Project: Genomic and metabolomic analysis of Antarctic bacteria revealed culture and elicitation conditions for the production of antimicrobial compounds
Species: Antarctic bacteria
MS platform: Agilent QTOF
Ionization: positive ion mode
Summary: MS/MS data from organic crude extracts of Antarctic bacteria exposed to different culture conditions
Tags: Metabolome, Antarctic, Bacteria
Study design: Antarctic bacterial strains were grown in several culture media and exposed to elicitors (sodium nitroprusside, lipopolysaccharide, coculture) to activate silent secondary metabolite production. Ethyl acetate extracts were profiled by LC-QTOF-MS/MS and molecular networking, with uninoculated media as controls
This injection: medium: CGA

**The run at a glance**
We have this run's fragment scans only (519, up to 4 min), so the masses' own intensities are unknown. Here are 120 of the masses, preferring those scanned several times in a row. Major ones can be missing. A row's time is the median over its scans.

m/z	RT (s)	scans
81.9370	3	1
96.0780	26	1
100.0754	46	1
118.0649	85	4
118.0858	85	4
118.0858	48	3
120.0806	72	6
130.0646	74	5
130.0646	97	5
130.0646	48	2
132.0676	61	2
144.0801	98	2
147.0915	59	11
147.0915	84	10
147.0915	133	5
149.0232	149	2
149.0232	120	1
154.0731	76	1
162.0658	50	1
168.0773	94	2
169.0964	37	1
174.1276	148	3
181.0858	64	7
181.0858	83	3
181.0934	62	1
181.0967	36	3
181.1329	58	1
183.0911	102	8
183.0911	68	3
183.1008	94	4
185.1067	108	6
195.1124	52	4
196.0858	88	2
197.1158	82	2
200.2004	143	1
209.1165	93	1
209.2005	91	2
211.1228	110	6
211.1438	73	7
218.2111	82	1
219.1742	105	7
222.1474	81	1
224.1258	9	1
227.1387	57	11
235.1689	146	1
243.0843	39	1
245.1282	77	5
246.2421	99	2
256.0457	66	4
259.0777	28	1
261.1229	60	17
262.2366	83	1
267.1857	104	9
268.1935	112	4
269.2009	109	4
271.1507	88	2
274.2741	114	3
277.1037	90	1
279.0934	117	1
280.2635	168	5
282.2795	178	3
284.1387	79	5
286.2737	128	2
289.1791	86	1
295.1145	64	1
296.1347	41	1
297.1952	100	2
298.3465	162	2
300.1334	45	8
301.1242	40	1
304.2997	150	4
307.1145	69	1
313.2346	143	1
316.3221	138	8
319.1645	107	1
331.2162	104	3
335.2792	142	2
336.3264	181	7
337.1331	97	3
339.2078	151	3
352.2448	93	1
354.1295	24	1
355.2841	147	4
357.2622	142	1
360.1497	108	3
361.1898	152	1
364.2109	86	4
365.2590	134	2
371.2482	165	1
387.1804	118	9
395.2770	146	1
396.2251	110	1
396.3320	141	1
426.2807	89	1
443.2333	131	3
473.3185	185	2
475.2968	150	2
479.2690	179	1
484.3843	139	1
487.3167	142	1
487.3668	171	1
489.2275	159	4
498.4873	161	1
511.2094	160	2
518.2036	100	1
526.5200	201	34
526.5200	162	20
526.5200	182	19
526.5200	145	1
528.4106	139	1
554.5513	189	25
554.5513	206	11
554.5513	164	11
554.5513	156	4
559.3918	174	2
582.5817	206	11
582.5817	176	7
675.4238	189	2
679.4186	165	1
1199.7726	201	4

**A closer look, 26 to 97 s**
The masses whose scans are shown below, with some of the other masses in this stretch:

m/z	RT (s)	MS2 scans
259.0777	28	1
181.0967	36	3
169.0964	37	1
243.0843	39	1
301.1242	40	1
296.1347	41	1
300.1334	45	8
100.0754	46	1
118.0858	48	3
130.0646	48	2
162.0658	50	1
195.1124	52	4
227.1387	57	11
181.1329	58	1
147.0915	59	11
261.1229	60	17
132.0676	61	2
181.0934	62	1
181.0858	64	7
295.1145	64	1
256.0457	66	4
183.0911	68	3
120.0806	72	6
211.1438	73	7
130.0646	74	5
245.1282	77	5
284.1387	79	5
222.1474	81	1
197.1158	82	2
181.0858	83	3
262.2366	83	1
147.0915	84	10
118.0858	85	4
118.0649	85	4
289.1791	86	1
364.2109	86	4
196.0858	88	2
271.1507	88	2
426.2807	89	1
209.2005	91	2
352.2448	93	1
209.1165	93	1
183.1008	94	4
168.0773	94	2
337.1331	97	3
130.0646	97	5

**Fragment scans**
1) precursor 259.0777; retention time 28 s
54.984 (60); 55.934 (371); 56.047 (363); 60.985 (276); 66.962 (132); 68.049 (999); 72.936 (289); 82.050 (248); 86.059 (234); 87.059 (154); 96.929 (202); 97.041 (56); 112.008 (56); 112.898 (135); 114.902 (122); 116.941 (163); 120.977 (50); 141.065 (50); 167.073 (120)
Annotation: Low-mass fragments fit 97.041 C4H5N2O+, 86.059 C4H8NO+. No formula scored well. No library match.

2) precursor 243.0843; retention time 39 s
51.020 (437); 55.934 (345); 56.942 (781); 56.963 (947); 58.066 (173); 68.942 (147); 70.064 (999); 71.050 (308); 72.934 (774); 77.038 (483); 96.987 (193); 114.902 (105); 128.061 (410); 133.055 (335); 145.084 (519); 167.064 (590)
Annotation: Low-mass fragments fit 70.064 C4H8N+, 58.066 C3H8N+. No formula scored well. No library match.

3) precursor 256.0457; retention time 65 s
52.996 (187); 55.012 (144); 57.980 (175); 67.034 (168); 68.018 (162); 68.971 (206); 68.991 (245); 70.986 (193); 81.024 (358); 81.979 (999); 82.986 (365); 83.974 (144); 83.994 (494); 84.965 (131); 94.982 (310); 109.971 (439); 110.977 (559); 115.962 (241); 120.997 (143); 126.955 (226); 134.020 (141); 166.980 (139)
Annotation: Reads as inorganic or metal-containing ion. This scan alone may not settle the call. Confidence 0.78.

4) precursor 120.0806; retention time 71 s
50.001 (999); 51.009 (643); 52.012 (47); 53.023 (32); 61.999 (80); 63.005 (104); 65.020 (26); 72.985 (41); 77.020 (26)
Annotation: Ion formula C8H10N+; adduct and structure open. Confidence 0.99.
Assigned peaks:
- 50.001 = C3N+ loss of C5H10

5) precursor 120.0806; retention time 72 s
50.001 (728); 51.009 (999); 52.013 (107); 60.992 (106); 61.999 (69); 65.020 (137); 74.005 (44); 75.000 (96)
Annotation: Ion formula C8H10N+; adduct and structure open. Confidence 0.99.
Assigned peaks:
- 50.001 = C3N+ loss of C5H10

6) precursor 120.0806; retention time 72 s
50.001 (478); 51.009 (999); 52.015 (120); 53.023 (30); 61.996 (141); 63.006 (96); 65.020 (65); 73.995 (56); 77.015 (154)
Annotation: Ion formula C8H10N+; adduct and structure open. Confidence 0.99.
Assigned peaks:
- 50.001 = C3N+ loss of C5H10

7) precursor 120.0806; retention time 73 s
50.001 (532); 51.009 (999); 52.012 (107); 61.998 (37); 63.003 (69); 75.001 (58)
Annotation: Ion formula C8H10N+; adduct and structure open. Confidence 0.99.
Assigned peaks:
- 50.001 = C3N+ loss of C5H10

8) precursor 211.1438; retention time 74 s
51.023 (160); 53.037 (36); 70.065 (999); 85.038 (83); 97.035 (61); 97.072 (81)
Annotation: Ion C11H19N2O2+, likely [M+H]+ of C11H18N2O2; structure open. Confidence 0.96.
Assigned peaks:
- 51.023 = C4H3+
- 70.065 = C4H8N+
Chance of each structure for C11H18N2O2 [M+H]+:
- 0.50 Cyclo(proline-leucine), CC(C)CC1NC(=O)C2CCCN2C1=O
- 0.50 none of these

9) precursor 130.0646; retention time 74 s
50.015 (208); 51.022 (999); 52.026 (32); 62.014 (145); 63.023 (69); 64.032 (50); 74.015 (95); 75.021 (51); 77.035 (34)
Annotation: [M+H]+ of Quinoline (C9H7N); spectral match. c1ccc2ncccc2c1. Belongs to Organoheterocyclic compounds > Quinolines and derivatives.
Assigned peaks:
- 51.022 = C4H3+ loss of C5H5N
- 63.023 = C5H3+ loss of C4H5N

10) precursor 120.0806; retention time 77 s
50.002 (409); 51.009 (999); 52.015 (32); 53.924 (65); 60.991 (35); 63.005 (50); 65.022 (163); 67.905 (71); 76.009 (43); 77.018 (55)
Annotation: Ion formula C8H10N+; adduct and structure open. Confidence 0.99.
Assigned peaks:
- 50.002 = C3N+ loss of C5H10

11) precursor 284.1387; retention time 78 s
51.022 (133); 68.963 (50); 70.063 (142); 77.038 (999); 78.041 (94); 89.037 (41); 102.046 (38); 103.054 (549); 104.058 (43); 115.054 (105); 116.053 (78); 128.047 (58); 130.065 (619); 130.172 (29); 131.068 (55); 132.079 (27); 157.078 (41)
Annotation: [M+H]+ of C16H17N3O2. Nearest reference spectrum cyclo(L-Trp-L-Pro), O=C1NC(Cc2c[nH]c3ccccc23)C(=O)N2CCCC12; the fit is partial, so an isomer is as likely. Class: Carboxylic acids and derivatives.
Assigned peaks:
- 51.022 = C4H3+
- 77.038 = C6H5+
- 103.054 = C8H7+
- 115.054 = C9H7+
- 130.065 = C9H8N+
- 132.079 = C9H10N+

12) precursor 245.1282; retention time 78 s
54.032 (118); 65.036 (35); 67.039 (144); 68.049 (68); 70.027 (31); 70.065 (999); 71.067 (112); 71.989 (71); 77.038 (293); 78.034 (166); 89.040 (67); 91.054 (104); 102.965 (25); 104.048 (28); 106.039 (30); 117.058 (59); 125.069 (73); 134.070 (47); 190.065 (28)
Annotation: Ion C14H17N2O2+, likely [M+H]+ of C14H16N2O2; structure open. Confidence 0.99. Class: Carboxylic acids and derivatives.
Assigned peaks:
- 54.032 = C3H4N+
- 68.049 = C4H6N+
- 70.065 = C4H8N+
- 77.038 = C6H5+
- 78.034 = C5H4N+
- 89.040 = C7H5+
- 91.054 = C7H7+
- 125.069 = C6H9N2O+
Chance of each structure for C14H16N2O2 [M+H]+:
- 0.48 cyclo(L-Phe-D-Pro), O=C1NC(Cc2ccccc2)C(=O)N2CCCC12
- 0.52 none of these

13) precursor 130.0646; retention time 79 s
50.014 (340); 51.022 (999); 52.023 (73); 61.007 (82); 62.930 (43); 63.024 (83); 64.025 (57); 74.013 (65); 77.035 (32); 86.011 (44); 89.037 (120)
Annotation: Tentative: Quinoline (C9H7N, [M+H]+), c1ccc2ncccc2c1, or a close isomer.
Assigned peaks:
- 51.022 = C4H3+ loss of C5H5N
- 63.024 = C5H3+ loss of C4H5N

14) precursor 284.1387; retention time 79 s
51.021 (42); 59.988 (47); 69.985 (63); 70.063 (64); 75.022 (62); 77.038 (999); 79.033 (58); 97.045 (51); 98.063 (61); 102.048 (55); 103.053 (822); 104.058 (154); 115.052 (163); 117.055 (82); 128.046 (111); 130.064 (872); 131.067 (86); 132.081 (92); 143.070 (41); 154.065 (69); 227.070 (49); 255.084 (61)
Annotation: Formula C16H17N3O2, ion [M+H]+. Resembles cyclo(L-Trp-L-Pro) (c1ccc2c(CC3NC(=O)C4CCCN4C3=O)c[nH]c2c1) but not peak for peak; possibly an isomer.
Assigned peaks:
- 51.021 = C4H3+
- 77.038 = C6H5+
- 103.053 = C8H7+
- 128.046 = C4H6N3O2+
- 130.064 = C9H8N+
- 132.081 = C9H10N+

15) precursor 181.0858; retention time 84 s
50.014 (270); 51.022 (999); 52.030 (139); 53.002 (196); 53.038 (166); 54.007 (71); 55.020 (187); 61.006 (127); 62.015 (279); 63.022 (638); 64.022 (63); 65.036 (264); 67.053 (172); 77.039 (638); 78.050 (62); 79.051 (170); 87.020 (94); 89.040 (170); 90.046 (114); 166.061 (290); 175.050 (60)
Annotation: Ion C10H13O3+, likely [M+H]+ of C10H12O3; structure open. Confidence 0.91.
Assigned peaks:
- 51.022 = C4H3+
- 53.002 = C3HO+
- 53.038 = C4H5+
- 63.022 = C5H3+
- 67.053 = C5H7+
- 77.039 = C6H5+
Chance of each structure for C10H12O3 [M+H]+:
- 0.36 Anisyl acetate, COc1ccc(COC(C)=O)cc1
- 0.07 CC1CC(=O)c2c(CO)coc2C1
- 0.57 none of these

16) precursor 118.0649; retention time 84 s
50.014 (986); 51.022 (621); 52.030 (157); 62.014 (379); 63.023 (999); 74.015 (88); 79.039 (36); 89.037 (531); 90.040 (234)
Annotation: Ion formula C8H8N+; adduct and structure open. Confidence 1.00.
Assigned peaks:
- 51.022 = C4H3+ loss of C4H5N
- 63.023 = C5H3+ loss of C3H5N
- 89.037 = C7H5+ loss of CH3N

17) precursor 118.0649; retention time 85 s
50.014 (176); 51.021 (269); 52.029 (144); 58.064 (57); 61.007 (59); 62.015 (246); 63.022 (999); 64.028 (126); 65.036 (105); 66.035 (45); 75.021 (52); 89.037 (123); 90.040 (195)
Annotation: Ion formula C8H8N+; adduct and structure open. Confidence 1.00. Class: Indoles and derivatives.
Assigned peaks:
- 63.022 = C5H3+ loss of C3H5N
- 66.035 = C4H4N+ loss of C4H4
- 89.037 = C7H5+ loss of CH3N

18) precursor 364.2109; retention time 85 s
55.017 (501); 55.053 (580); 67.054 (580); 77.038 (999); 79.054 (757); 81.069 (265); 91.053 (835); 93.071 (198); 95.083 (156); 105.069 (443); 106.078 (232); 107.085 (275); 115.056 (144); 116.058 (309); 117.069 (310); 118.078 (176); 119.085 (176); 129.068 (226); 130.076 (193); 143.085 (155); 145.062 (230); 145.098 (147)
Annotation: Best ion formula, uncertain: C20H30NO5+. Confidence 0.61.
Assigned peaks:
- 55.017 = C3H3O+
- 55.053 = C4H7+
- 67.054 = C5H7+
- 77.038 = C6H5+
- 79.054 = C6H7+
- 81.069 = C6H9+
- 91.053 = C7H7+
- 93.071 = C7H9+
- 105.069 = C8H9+
- 107.085 = C8H11+
- 117.069 = C9H9+
- 119.085 = C9H11+
- 129.068 = C10H9+
- 143.085 = C11H11+

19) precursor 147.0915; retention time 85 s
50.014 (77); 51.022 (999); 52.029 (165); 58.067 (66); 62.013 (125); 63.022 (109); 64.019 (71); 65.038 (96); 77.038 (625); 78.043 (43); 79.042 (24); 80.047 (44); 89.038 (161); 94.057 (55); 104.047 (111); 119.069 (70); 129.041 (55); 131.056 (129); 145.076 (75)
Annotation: [M+H]+ of C9H10N2, probably Dimethylbenzimidazole, Cc1cc2nc[nH]c2cc1C. Confidence 0.72.
Assigned peaks:
- 51.022 = C4H3+ loss of C5H8N2
- 63.022 = C5H3+ loss of C4H8N2
- 64.019 = C4H2N+ loss of C5H9N
- 65.038 = C5H5+ loss of C4H6N2
- 77.038 = C6H5+ phenyl
- 89.038 = C7H5+ loss of C2H6N2
Chance of each structure for C9H10N2 [M+H]+:
- 0.72 Dimethylbenzimidazole, Cc1cc2nc[nH]c2cc1C
- 0.28 none of these

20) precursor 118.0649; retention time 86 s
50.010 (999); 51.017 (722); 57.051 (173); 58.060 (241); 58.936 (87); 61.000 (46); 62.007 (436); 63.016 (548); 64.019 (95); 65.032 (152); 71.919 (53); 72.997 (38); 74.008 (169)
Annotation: Best ion formula, uncertain: C8H8N+. Some main peaks are unassigned, so the spectrum may be mixed.

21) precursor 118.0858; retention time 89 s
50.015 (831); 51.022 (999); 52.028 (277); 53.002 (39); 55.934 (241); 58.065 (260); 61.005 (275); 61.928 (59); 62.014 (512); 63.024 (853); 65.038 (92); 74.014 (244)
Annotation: Best ion formula, uncertain: C5H12NO2+.

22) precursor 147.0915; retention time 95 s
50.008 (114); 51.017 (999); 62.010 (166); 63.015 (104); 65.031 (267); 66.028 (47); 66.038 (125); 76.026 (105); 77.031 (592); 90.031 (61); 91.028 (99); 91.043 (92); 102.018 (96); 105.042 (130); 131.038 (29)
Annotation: Best ion formula, uncertain: C9H11N2+. Some main peaks are unassigned, so the spectrum may be mixed.

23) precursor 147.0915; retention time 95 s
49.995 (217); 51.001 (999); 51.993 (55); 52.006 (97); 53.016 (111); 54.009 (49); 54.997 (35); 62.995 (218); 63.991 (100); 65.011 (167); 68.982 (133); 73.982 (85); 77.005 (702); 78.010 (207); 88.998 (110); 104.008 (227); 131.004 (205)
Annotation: Ion formula C9H11N2+; adduct and structure open. This scan alone may not settle the call. Some main peaks are unassigned, so the spectrum may be mixed.

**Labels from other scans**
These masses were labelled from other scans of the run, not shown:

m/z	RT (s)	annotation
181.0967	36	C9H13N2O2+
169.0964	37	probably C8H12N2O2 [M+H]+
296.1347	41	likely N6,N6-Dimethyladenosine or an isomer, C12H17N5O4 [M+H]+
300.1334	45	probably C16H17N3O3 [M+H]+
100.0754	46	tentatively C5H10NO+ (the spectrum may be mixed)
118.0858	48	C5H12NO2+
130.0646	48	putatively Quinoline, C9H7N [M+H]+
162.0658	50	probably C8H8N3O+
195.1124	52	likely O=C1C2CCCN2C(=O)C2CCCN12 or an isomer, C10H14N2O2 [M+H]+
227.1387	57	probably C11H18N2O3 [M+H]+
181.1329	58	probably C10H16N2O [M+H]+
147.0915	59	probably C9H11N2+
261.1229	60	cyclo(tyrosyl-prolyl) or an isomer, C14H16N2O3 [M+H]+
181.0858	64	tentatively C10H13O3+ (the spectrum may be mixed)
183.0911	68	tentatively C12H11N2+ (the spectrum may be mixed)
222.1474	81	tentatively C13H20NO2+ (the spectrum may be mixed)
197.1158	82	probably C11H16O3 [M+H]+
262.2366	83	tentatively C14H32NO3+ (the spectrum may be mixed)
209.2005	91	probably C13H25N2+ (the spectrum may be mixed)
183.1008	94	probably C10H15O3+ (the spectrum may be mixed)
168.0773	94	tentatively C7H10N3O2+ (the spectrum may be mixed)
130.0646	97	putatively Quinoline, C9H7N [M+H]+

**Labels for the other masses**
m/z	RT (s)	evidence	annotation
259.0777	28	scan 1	not assigned
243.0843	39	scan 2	not assigned
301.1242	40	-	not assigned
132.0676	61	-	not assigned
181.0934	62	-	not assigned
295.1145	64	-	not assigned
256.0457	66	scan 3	probably an inorganic or metal-containing ion
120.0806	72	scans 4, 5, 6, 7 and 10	C8H10N+
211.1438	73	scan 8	probably C11H18N2O2 [M+H]+
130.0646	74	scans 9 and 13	putatively Quinoline, C9H7N [M+H]+
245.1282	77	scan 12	probably C14H16N2O2 [M+H]+
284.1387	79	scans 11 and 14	tentatively cyclo(L-Trp-L-Pro) or an isomer, C16H17N3O2 [M+H]+
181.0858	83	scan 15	probably C10H12O3 [M+H]+
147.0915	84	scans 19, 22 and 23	likely Dimethylbenzimidazole, C9H10N2 [M+H]+
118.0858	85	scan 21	tentatively C5H12NO2+
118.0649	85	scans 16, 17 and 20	C8H8N+
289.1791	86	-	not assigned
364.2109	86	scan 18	tentatively C20H30NO5+
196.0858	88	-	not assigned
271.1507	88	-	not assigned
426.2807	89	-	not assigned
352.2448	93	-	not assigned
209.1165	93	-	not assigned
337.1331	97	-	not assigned